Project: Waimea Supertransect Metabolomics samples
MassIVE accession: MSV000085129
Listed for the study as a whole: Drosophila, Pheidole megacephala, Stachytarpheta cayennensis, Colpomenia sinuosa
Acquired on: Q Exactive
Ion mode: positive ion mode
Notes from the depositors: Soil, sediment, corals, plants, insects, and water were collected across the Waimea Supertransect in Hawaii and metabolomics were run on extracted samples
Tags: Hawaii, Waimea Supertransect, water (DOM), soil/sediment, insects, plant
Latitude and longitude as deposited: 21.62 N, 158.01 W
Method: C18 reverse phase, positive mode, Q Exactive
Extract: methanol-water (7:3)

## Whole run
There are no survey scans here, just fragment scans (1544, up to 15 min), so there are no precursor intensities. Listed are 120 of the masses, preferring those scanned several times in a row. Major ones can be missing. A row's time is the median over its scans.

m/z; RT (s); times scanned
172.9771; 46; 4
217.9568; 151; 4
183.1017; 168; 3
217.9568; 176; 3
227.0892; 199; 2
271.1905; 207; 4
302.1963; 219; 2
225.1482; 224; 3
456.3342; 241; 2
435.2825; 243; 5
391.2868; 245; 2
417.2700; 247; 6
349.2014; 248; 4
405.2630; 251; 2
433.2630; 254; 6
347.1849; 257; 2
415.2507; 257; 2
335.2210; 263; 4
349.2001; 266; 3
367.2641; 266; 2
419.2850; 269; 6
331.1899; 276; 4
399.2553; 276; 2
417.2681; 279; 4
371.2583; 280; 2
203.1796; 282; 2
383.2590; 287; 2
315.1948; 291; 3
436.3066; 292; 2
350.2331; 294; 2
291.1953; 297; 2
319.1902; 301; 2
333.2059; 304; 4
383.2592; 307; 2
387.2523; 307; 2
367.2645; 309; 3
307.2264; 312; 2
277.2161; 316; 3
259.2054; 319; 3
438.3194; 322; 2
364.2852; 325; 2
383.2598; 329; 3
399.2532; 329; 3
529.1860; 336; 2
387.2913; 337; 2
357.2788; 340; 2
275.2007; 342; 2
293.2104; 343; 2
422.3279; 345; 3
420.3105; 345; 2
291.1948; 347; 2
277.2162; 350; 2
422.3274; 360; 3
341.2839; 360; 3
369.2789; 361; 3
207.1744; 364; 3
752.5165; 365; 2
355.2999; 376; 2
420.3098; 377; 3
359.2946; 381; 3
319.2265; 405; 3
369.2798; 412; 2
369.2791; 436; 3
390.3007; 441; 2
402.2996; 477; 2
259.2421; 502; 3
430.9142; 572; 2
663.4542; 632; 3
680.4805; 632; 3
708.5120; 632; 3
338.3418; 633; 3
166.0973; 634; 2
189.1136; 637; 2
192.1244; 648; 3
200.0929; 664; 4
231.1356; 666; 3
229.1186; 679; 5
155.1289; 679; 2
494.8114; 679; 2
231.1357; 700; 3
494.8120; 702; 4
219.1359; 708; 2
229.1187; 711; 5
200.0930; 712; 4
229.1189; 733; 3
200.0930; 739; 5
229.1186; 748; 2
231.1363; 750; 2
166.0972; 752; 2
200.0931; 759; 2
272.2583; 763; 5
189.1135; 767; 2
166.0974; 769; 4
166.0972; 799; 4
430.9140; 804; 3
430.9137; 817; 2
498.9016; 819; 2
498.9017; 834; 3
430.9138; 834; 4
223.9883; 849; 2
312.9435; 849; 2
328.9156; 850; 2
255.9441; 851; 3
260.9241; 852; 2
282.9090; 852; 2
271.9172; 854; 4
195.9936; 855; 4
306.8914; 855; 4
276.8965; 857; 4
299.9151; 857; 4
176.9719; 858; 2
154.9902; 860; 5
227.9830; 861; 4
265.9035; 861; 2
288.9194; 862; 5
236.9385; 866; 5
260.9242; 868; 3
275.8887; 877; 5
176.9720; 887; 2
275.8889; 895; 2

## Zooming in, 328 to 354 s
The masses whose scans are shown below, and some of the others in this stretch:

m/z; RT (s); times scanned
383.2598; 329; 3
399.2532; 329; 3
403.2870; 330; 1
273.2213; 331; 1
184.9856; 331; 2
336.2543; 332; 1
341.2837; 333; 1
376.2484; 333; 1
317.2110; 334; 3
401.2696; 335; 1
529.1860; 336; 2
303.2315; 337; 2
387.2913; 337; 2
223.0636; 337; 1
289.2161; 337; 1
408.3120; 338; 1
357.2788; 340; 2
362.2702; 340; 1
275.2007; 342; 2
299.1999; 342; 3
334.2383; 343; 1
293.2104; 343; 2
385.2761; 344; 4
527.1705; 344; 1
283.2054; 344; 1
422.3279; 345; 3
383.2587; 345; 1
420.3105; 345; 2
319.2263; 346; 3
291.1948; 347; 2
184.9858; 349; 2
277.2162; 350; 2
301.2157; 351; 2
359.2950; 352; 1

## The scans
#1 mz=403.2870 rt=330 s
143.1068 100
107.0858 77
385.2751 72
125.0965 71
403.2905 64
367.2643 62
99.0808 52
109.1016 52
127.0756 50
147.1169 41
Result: By mass alone: 147.1169 C11H15+, 127.0756 C7H11O2+, 125.0965 C8H13O+, 109.1016 C8H13+, 107.0858 C8H11+, 99.0808 C6H11O+. No formula scored well. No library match.

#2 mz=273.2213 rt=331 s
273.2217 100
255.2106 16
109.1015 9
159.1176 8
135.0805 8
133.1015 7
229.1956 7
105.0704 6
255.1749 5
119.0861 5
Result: Composition C19H29O+; not identified further. Confidence 0.99.
Peaks:
- 105.0704 = C8H9+
- 109.1015 = C8H13+
- 119.0861 = C9H11+
- 133.1015 = C10H13+
- 135.0805 = C9H11O+
- 159.1176 = C12H15+
- 229.1956 = C17H25+ loss of C2H4O
- 255.2106 = C19H27+ loss of H2O
- 273.2217 = C19H29O+ precursor

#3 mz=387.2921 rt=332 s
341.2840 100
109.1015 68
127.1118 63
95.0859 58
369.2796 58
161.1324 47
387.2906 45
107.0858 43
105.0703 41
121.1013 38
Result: Composition C25H39O3+; not identified further. Confidence 1.00.
Peaks:
- 95.0859 = C7H11+
- 105.0703 = C8H9+
- 107.0858 = C8H11+
- 109.1015 = C8H13+
- 127.1118 = C8H15O+
- 161.1324 = C12H17+
- 341.2840 = C24H37O+ loss of CH2O2
- 369.2796 = C25H37O2+ loss of H2O
- 387.2906 = C25H39O3+ precursor

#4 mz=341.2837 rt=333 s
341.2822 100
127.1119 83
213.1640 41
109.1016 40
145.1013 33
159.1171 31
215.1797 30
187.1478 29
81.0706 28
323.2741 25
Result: Composition C24H37O+; not identified further. Confidence 1.00. Class: Steroids and steroid derivatives.
Peaks:
- 81.0706 = C6H9+
- 109.1016 = C8H13+
- 127.1119 = C8H15O+
- 145.1013 = C11H13+
- 159.1171 = C12H15+
- 187.1478 = C14H19+
- 213.1640 = C16H21+
- 215.1797 = C16H23+
- 323.2741 = C24H35+ loss of H2O
- 341.2822 = C24H37O+ precursor

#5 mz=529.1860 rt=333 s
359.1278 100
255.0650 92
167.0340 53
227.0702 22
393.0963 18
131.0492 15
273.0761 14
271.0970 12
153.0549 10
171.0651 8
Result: Likely formula C31H28O8 ([M+H]+, ion C31H29O8+). Confidence 0.96.
Peaks:
- 131.0492 = C9H7O+
- 153.0549 = C8H9O3+
- 167.0340 = C8H7O4+
- 171.0651 = C8H11O4+
- 227.0702 = C14H11O3+
- 255.0650 = C15H11O4+
- 271.0970 = C16H15O4+
- 273.0761 = C15H13O5+
- 359.1278 = C23H19O4+
- 393.0963 = C22H17O7+

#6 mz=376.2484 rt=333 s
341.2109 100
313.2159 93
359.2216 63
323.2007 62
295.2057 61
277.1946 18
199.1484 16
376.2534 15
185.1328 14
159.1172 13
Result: Likely formula C22H30O4 ([M+NH4]+, ion C22H34NO4+). Confidence 0.82.
Structure candidates for C22H30O4 [M+NH4]+, most likely first:
- CC12CCC(=O)CC1C(=O)CC1C2CCC2(C)C1CCC21CCC(=O)O1 (7%)
- CC12CC3OC34C(CCC3CC(=O)CCC34C)C1CCC21CCC(=O)O1 (4%)
- none of these (89%)
Peaks:
- 159.1172 = C12H15+
- 185.1328 = C14H17+
- 199.1484 = C15H19+
- 277.1946 = C21H25+
- 295.2057 = C21H27O+
- 313.2159 = C21H29O2+ loss of CH5NO2
- 323.2007 = C22H27O2+ loss of 2 H2O + NH3
- 341.2109 = C22H29O3+ loss of H2O + NH3
- 359.2216 = C22H31O4+ loss of NH3
- 376.2534 = C22H34NO4+ precursor

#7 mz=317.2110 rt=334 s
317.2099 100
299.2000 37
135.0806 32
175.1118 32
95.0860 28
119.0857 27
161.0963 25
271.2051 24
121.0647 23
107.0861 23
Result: Tentative: 7-hydroxy-1,4a-dimethyl-9-oxo-7-propan-2-yl-2,3,4,4b,5,6,10,10a-octahydrophenanthrene-1-carboxylic acid (C20H30O4, [M+H-H2O]+), CC(C)C1(O)C=C2C(=O)CC3C(C)(C(=O)O)CCCC3(C)C2CC1, or a close isomer. Belongs to Prenol lipids.
Peaks:
- 95.0860 = C7H11+
- 107.0861 = C8H11+
- 119.0857 = C9H11+
- 161.0963 = C11H13O+
- 175.1118 = C12H15O+
- 271.2051 = C19H27O+ loss of CH2O2
- 299.2000 = C20H27O2+ loss of H2O
- 317.2099 = C20H29O3+ precursor

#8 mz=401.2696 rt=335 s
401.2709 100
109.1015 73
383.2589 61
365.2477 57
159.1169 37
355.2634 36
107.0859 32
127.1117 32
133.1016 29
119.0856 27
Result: Composition C25H37O4+; not identified further. Confidence 1.00.
Peaks:
- 107.0859 = C8H11+
- 109.1015 = C8H13+
- 119.0856 = C9H11+
- 127.1117 = C8H15O+
- 133.1016 = C10H13+
- 159.1169 = C12H15+
- 355.2634 = C24H35O2+ loss of CH2O2
- 365.2477 = C25H33O2+ loss of 2 H2O
- 383.2589 = C25H35O3+ loss of H2O
- 401.2709 = C25H37O4+ precursor

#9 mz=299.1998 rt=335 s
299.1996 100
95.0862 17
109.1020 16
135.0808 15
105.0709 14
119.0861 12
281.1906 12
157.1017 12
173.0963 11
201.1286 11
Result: Composition C20H27O2+; not identified further. Confidence 1.00.
Peaks:
- 95.0862 = C7H11+
- 105.0709 = C8H9+
- 109.1020 = C8H13+
- 119.0861 = C9H11+
- 135.0808 = C9H11O+
- 157.1017 = C12H13+
- 173.0963 = C12H13O+
- 201.1286 = C14H17O+ loss of C6H10O
- 281.1906 = C20H25O+ loss of H2O
- 299.1996 = C20H27O2+ precursor

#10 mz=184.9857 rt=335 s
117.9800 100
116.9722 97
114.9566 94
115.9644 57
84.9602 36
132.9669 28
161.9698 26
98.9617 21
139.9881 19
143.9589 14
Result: Reads as inorganic or metal-containing ion. Confidence 0.80.

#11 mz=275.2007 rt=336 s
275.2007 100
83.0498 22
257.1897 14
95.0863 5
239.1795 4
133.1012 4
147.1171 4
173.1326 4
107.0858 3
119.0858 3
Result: Composition C18H27O2+; not identified further. Confidence 1.00.
Peaks:
- 83.0498 = C5H7O+
- 95.0863 = C7H11+
- 107.0858 = C8H11+
- 119.0858 = C9H11+
- 133.1012 = C10H13+
- 147.1171 = C11H15+
- 173.1326 = C13H17+
- 239.1795 = C18H23+ loss of 2 H2O
- 257.1897 = C18H25O+ loss of H2O
- 275.2007 = C18H27O2+ precursor

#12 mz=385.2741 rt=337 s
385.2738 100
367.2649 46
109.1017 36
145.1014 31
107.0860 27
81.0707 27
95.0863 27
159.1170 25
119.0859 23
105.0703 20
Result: Ion formula probably C25H37O3+. Confidence 0.74.
Peaks:
- 81.0707 = C6H9+
- 95.0863 = C7H11+
- 105.0703 = C8H9+
- 107.0860 = C8H11+
- 109.1017 = C8H13+
- 119.0859 = C9H11+
- 145.1014 = C11H13+
- 159.1170 = C12H15+
- 367.2649 = C25H35O2+ loss of H2O
- 385.2738 = C25H37O3+ precursor

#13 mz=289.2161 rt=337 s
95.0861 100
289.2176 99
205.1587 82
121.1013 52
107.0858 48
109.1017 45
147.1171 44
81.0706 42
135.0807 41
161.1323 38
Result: Composition C19H29O2+; not identified further. Confidence 1.00.
Peaks:
- 81.0706 = C6H9+
- 95.0861 = C7H11+
- 107.0858 = C8H11+
- 109.1017 = C8H13+
- 135.0807 = C9H11O+
- 147.1171 = C11H15+
- 161.1323 = C12H17+
- 205.1587 = C14H21O+ loss of C5H8O
- 289.2176 = C19H29O2+ precursor

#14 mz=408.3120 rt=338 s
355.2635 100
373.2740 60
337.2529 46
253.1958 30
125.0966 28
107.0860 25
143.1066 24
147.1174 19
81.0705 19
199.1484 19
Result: Composition C24H42NO4+; not identified further. Confidence 1.00. Class: Steroids and steroid derivatives.
Peaks:
- 81.0705 = C6H9+
- 107.0860 = C8H11+
- 125.0966 = C8H13O+
- 143.1066 = C8H15O2+
- 147.1174 = C11H15+
- 199.1484 = C15H19+
- 337.2529 = C24H33O+
- 355.2635 = C24H35O2+ loss of 2 H2O + NH3
- 373.2740 = C24H37O3+ loss of H2O + NH3

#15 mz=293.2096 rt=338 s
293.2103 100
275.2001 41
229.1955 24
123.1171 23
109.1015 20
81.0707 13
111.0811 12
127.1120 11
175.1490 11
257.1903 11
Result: Ion formula probably C18H29O3+. A better scan would help confirm this. Confidence 0.55.
Peaks:
- 81.0707 = C6H9+
- 109.1015 = C8H13+
- 111.0811 = C7H11O+
- 123.1171 = C9H15+
- 127.1120 = C8H15O+
- 175.1490 = C13H19+
- 229.1955 = C17H25+ loss of CH2O2 + H2O
- 257.1903 = C18H25O+ loss of 2 H2O
- 275.2001 = C18H27O2+ loss of H2O
- 293.2103 = C18H29O3+ precursor

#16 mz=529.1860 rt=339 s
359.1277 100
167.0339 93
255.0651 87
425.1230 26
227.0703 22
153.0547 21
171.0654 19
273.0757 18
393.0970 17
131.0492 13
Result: Likely formula C31H28O8 ([M+H]+, ion C31H29O8+). Confidence 0.96.
Peaks:
- 131.0492 = C9H7O+
- 153.0547 = C8H9O3+
- 167.0339 = C8H7O4+
- 171.0654 = C8H11O4+
- 227.0703 = C14H11O3+
- 255.0651 = C15H11O4+
- 273.0757 = C15H13O5+
- 359.1277 = C23H19O4+
- 393.0970 = C22H17O7+
- 425.1230 = C23H21O8+

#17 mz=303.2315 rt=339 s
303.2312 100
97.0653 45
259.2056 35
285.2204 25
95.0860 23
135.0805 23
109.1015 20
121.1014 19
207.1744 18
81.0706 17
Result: Composition C20H31O2+; not identified further. Confidence 1.00.
Peaks:
- 81.0706 = C6H9+
- 95.0860 = C7H11+
- 97.0653 = C6H9O+
- 109.1015 = C8H13+
- 135.0805 = C9H11O+
- 207.1744 = C14H23O+ loss of C6H8O
- 259.2056 = C18H27O+ loss of C2H4O
- 303.2312 = C20H31O2+ precursor

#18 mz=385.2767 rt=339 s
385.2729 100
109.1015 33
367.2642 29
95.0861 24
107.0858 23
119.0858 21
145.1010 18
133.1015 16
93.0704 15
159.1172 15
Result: By mass alone: 159.1172 C12H15+, 145.1010 C11H13+, 133.1015 C10H13+, 119.0858 C9H11+, 109.1015 C8H13+, 107.0858 C8H11+, 95.0861 C7H11+, 93.0704 C7H9+. No formula scored well. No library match.

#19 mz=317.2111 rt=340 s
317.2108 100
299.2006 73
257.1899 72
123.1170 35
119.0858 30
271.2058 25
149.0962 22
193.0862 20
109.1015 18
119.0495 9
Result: Composition C20H29O3+; not identified further. Confidence 1.00.
Peaks:
- 109.1015 = C8H13+
- 119.0495 = C8H7O+
- 119.0858 = C9H11+
- 123.1170 = C9H15+
- 149.0962 = C10H13O+
- 193.0862 = C11H13O3+
- 257.1899 = C18H25O+ loss of C2H4O2
- 271.2058 = C19H27O+ loss of CH2O2
- 299.2006 = C20H27O2+ loss of H2O
- 317.2108 = C20H29O3+ precursor

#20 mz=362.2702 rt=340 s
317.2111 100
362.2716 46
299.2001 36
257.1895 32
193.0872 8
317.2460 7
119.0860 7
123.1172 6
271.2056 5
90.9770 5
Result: Ion formula probably C22H36NO3+. Confidence 0.65.
Peaks:
- 119.0860 = C9H11+
- 123.1172 = C9H15+
- 193.0872 = C11H13O3+
- 257.1895 = C18H25O+
- 271.2056 = C19H27O+ loss of C3H9NO2
- 299.2001 = C20H27O2+
- 317.2111 = C20H29O3+ loss of C2H7N
- 362.2716 = C22H36NO3+ precursor

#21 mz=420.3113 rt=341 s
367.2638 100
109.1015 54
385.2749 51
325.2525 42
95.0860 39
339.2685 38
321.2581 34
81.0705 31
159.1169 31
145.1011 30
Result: Ion formula probably C25H42NO4+. Confidence 0.70.
Peaks:
- 81.0705 = C6H9+
- 95.0860 = C7H11+
- 109.1015 = C8H13+
- 145.1011 = C11H13+
- 159.1169 = C12H15+
- 321.2581 = C24H33+
- 325.2525 = C23H33O+
- 339.2685 = C24H35O+
- 367.2638 = C25H35O2+ loss of 2 H2O + NH3
- 385.2749 = C25H37O3+ loss of H2O + NH3

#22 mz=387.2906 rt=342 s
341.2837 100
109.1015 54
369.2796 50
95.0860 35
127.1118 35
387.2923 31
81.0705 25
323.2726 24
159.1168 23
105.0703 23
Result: Composition C25H39O3+; not identified further. Confidence 1.00.
Peaks:
- 81.0705 = C6H9+
- 95.0860 = C7H11+
- 105.0703 = C8H9+
- 109.1015 = C8H13+
- 127.1118 = C8H15O+
- 159.1168 = C12H15+
- 341.2837 = C24H37O+ loss of CH2O2
- 369.2796 = C25H37O2+ loss of H2O
- 387.2923 = C25H39O3+ precursor

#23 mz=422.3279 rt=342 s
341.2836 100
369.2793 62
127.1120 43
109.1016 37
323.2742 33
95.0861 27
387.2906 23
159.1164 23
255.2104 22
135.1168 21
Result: Likely formula C25H40O4 ([M+NH4]+, ion C25H44NO4+). Confidence 0.96.
Peaks:
- 95.0861 = C7H11+
- 109.1016 = C8H13+
- 127.1120 = C8H15O+
- 135.1168 = C10H15+
- 159.1164 = C12H15+
- 323.2742 = C24H35+
- 341.2836 = C24H37O+
- 369.2793 = C25H37O2+ loss of 2 H2O + NH3
- 387.2906 = C25H39O3+ loss of H2O + NH3

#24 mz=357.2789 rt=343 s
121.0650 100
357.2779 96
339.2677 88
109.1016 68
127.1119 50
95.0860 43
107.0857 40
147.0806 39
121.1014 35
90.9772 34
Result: Composition C24H37O2+; not identified further. Confidence 1.00.
Structure candidates for C24H36O2 [M+H]+, most likely first:
- C#CC(O)C(C)C1CCC2C3CC=C4CC(O)CCC4(C)C3CCC12C (8%)
- CC12CCC(O)CC1=CC(O)C1C2CCC2(C)C(C3=CCCC3)CCC12 (4%)
- none of these (88%)
Peaks:
- 95.0860 = C7H11+
- 107.0857 = C8H11+
- 109.1016 = C8H13+
- 121.0650 = C8H9O+
- 127.1119 = C8H15O+
- 147.0806 = C10H11O+
- 339.2677 = C24H35O+ loss of H2O
- 357.2779 = C24H37O2+ precursor

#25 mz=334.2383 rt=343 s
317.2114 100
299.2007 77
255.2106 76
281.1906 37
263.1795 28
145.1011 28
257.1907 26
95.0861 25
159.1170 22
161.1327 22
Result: Likely formula C20H28O3 ([M+NH4]+, ion C20H32NO3+). Confidence 0.99.
Structure candidates for C20H28O3 [M+NH4]+, most likely first:
- hydroxyretinoate, CC(C=CC1=C(C)C(O)CCC1(C)C)=CC=CC(C)=CC(=O)O (15%)
- none of these (85%)
Peaks:
- 95.0861 = C7H11+
- 145.1011 = C11H13+
- 159.1170 = C12H15+
- 161.1327 = C12H17+
- 255.2106 = C19H27+ loss of CH5NO3
- 257.1907 = C18H25O+ loss of C2H7NO2
- 263.1795 = C20H23+
- 281.1906 = C20H25O+ loss of 2 H2O + NH3
- 299.2007 = C20H27O2+ loss of H2O + NH3
- 317.2114 = C20H29O3+ loss of NH3

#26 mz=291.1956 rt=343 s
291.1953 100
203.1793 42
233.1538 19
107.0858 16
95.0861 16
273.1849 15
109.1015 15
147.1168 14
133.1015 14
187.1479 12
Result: Composition C18H27O3+; not identified further. Confidence 0.99.
Peaks:
- 95.0861 = C7H11+
- 107.0858 = C8H11+
- 109.1015 = C8H13+
- 133.1015 = C10H13+
- 147.1168 = C11H15+
- 187.1479 = C14H19+
- 203.1793 = C15H23+ loss of C3H4O3
- 233.1538 = C15H21O2+ loss of C3H6O
- 273.1849 = C18H25O2+ loss of H2O
- 291.1953 = C18H27O3+ precursor

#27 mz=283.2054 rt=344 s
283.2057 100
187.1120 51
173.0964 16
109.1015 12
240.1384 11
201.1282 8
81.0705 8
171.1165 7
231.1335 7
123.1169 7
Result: Composition C20H27O+; not identified further. Confidence 1.00.
Peaks:
- 81.0705 = C6H9+
- 109.1015 = C8H13+
- 123.1169 = C9H15+
- 171.1165 = C13H15+
- 173.0964 = C12H13O+
- 187.1120 = C13H15O+ loss of C7H12
- 201.1282 = C14H17O+ loss of C6H10
- 283.2057 = C20H27O+ precursor

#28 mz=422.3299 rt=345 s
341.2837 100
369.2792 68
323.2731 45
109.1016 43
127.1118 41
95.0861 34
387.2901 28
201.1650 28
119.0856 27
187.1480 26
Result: By mass alone: 119.0856 C9H11+, 109.1016 C8H13+, 95.0861 C7H11+. No formula scored well. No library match.

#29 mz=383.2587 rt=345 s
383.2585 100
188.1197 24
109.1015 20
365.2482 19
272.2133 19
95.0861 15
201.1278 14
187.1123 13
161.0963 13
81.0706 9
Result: Composition C25H35O3+; not identified further. Confidence 0.91.
Peaks:
- 81.0706 = C6H9+
- 95.0861 = C7H11+
- 109.1015 = C8H13+
- 161.0963 = C11H13O+
- 187.1123 = C13H15O+
- 188.1197 = C13H16O+•
- 201.1278 = C14H17O+
- 272.2133 = C19H28O+•
- 365.2482 = C25H33O2+ loss of H2O
- 383.2585 = C25H35O3+ precursor

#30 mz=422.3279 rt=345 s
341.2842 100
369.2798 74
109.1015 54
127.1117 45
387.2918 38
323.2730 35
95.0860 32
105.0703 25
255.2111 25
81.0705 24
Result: Likely formula C25H40O4 ([M+NH4]+, ion C25H44NO4+). Confidence 0.96.
Peaks:
- 81.0705 = C6H9+
- 95.0860 = C7H11+
- 105.0703 = C8H9+
- 109.1015 = C8H13+
- 127.1117 = C8H15O+
- 323.2730 = C24H35+
- 341.2842 = C24H37O+
- 369.2798 = C25H37O2+ loss of 2 H2O + NH3
- 387.2918 = C25H39O3+ loss of H2O + NH3

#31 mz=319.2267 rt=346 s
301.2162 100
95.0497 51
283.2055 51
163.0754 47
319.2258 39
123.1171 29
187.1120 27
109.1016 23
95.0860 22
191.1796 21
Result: Composition C20H31O3+; not identified further. Confidence 1.00.
Peaks:
- 95.0497 = C6H7O+
- 95.0860 = C7H11+
- 109.1016 = C8H13+
- 123.1171 = C9H15+
- 163.0754 = C10H11O2+
- 187.1120 = C13H15O+
- 191.1796 = C14H23+
- 283.2055 = C20H27O+ loss of 2 H2O
- 301.2162 = C20H29O2+ loss of H2O
- 319.2258 = C20H31O3+ precursor

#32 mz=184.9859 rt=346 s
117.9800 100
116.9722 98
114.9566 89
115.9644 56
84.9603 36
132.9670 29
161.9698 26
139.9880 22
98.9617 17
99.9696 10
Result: Reads as inorganic or metal-containing ion. Confidence 0.80.

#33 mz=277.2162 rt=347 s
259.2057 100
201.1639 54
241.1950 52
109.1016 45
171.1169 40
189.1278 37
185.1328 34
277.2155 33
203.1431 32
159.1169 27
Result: Composition C18H29O2+; not identified further. Confidence 0.99.
Structure candidates for C18H28O2 [M+H]+, most likely first:
- C=C1C(O)CC2C(C)(C)CCCC2(C)C1C=CC(C)=O (9%)
- CC1(C)C(=O)CCC2(C)C3=CCCC(O)C3(C)CCC12 (5%)
- none of these (86%)
Peaks:
- 109.1016 = C8H13+
- 159.1169 = C12H15+
- 189.1278 = C13H17O+ loss of C5H12O
- 201.1639 = C15H21+ loss of C3H8O2
- 203.1431 = C14H19O+ loss of C4H10O
- 241.1950 = C18H25+ loss of 2 H2O
- 259.2057 = C18H27O+ loss of H2O
- 277.2155 = C18H29O2+ precursor

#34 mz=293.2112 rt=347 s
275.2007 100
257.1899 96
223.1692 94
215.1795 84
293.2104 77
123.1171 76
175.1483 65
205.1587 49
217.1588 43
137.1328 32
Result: Likely formula C18H28O3 ([M+H]+, ion C18H29O3+). Confidence 0.82.
Structure candidates for C18H28O3 [M+H]+, most likely first:
- CC(=O)CCC12OC1(C)C(=O)CC1C(C)(C)CCCC12C (45%)
- CC12CCC3(O1)C(C)(O2)C(=O)CC1C(C)(C)CCCC13C (8%)
- CC(=O)CCC1C(C)=CC(=O)C2C(C)(C)CC(O)CC12C (7%)
- CC1=CC(=O)C2C3(C)CCCC(C)(C)C3CC(O)C2(C)O1 (3%)
- none of these (37%)
Peaks:
- 123.1171 = C9H15+
- 137.1328 = C10H17+
- 175.1483 = C13H19+
- 205.1587 = C14H21O+ loss of C4H8O2
- 215.1795 = C16H23+ loss of C2H6O3
- 217.1588 = C15H21O+ loss of C3H8O2
- 223.1692 = C14H23O2+ loss of C4H6O
- 257.1899 = C18H25O+ loss of 2 H2O
- 275.2007 = C18H27O2+ loss of H2O
- 293.2104 = C18H29O3+ precursor

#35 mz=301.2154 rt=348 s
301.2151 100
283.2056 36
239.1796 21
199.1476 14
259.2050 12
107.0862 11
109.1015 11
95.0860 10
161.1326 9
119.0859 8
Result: Mass differences fit H2O to 283.2056, C2H2O to 259.2050. By mass alone: 161.1326 C12H17+, 119.0859 C9H11+, 109.1015 C8H13+, 107.0862 C8H11+, 95.0860 C7H11+. No formula scored well. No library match.

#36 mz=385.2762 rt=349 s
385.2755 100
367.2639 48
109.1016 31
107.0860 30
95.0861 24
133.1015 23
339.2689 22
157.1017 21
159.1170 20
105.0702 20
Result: Ion formula probably C25H37O3+. Confidence 0.74.
Peaks:
- 95.0861 = C7H11+
- 105.0702 = C8H9+
- 107.0860 = C8H11+
- 109.1016 = C8H13+
- 133.1015 = C10H13+
- 157.1017 = C12H13+
- 159.1170 = C12H15+
- 339.2689 = C24H35O+ loss of CH2O2
- 367.2639 = C25H35O2+ loss of H2O
- 385.2755 = C25H37O3+ precursor

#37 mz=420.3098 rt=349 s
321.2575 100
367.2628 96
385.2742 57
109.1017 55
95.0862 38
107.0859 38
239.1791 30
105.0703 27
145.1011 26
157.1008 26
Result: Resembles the [M+NH4]+ spectrum of 12-Ketolithocholic acid (CC(CCC(=O)O)C1CCC2C3CCC4CC(O)CCC4(C)C3CC(=O)C12C, m/z 408.3108); the precursor differs by +C. 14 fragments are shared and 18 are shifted. Formula C25H38O4, [M+NH4]+. Treat the relationship as a lead only.
Peaks:
- 95.0862 = C7H11+
- 105.0703 = C8H9+
- 107.0859 = C8H11+
- 109.1017 = C8H13+
- 145.1011 = C11H13+
- 157.1008 = C12H13+
- 321.2575 = C24H33+
- 367.2628 = C25H35O2+ loss of 2 H2O + NH3
- 385.2742 = C25H37O3+ loss of H2O + NH3

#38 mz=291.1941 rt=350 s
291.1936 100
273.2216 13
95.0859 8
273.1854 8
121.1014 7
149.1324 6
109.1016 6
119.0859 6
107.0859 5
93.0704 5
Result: By mass alone: 149.1324 C11H17+, 119.0859 C9H11+, 109.1016 C8H13+, 107.0859 C8H11+, 95.0859 C7H11+, 93.0704 C7H9+. No formula scored well. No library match.

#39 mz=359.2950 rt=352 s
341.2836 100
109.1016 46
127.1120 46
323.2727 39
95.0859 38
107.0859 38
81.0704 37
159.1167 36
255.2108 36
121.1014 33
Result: Composition C24H39O2+; not identified further. Confidence 1.00. Class: Steroids and steroid derivatives.
Structure candidates, most likely first:
- CC(CCCO)C1CCC2=C3CCC4CC(O)CCC4(C)C3CC(O)C21C as [M+H-H2O]+ (17%)
- 5beta-Cholane-3alpha,7alpha,12alpha,24-tetrol, CC(CCCO)C1CCC2C3C(O)CC4CC(O)CCC4(C)C3CC(O)C12C as [M+H-2H2O]+ (7%)
- none of these (76%)
Peaks:
- 81.0704 = C6H9+
- 95.0859 = C7H11+
- 107.0859 = C8H11+
- 109.1016 = C8H13+
- 127.1120 = C8H15O+
- 159.1167 = C12H15+
- 255.2108 = C19H27+
- 323.2727 = C24H35+ loss of 2 H2O
- 341.2836 = C24H37O+ loss of H2O

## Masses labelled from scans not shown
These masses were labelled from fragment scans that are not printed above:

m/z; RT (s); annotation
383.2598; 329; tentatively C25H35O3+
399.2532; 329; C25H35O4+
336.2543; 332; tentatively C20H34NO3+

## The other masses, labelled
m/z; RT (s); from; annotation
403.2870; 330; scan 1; not assigned
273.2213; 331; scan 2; C19H29O+
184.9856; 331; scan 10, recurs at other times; probably an inorganic or metal-containing ion (perhaps background, or a peak's tail)
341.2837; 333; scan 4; C24H37O+
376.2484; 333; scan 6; probably C22H30O4 [M+NH4]+
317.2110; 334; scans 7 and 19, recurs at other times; tentatively 7-hydroxy-1,4a-dimethyl-9-oxo-7-propan-2-yl-2,3,4,4b,5,6,10,10a-octahydrophenanthrene-1-carboxylic acid or an isomer, C20H30O4 [M+H-H2O]+ (perhaps background, or a peak's tail)
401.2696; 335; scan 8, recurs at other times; C25H37O4+ (perhaps background, or a peak's tail)
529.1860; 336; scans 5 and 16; probably C31H28O8 [M+H]+
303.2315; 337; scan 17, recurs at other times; C20H31O2+ (perhaps background, or a peak's tail)
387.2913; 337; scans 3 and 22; C25H39O3+
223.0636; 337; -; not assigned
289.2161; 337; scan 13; C19H29O2+
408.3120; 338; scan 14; C24H42NO4+
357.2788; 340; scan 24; C24H37O2+
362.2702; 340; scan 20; tentatively C22H36NO3+
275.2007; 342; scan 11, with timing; probably [M+H-H2O]+ of the molecule that gives 293.2104 (C18H28O3)
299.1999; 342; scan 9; C20H27O2+
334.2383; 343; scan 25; probably C20H28O3 [M+NH4]+
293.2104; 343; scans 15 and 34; probably C18H28O3 [M+H]+
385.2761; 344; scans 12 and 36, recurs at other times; tentatively C25H37O3+ (perhaps background, or a peak's tail)
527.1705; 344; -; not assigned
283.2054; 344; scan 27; C20H27O+
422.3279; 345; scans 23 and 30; probably C25H40O4 [M+NH4]+
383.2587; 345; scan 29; C25H35O3+
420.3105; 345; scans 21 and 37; probably C25H38O4 [M+NH4]+
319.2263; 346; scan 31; C20H31O3+
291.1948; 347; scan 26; C18H27O3+
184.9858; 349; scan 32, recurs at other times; probably an inorganic or metal-containing ion (perhaps background, or a peak's tail)
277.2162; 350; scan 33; C18H29O2+
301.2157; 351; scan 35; not assigned
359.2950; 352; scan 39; C24H39O2+

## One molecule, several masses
- At 343 s, 2 masses probably come from one molecule, C18H28O3: 293.2104 [M+H]+ and 275.2007 [M+H-H2O]+.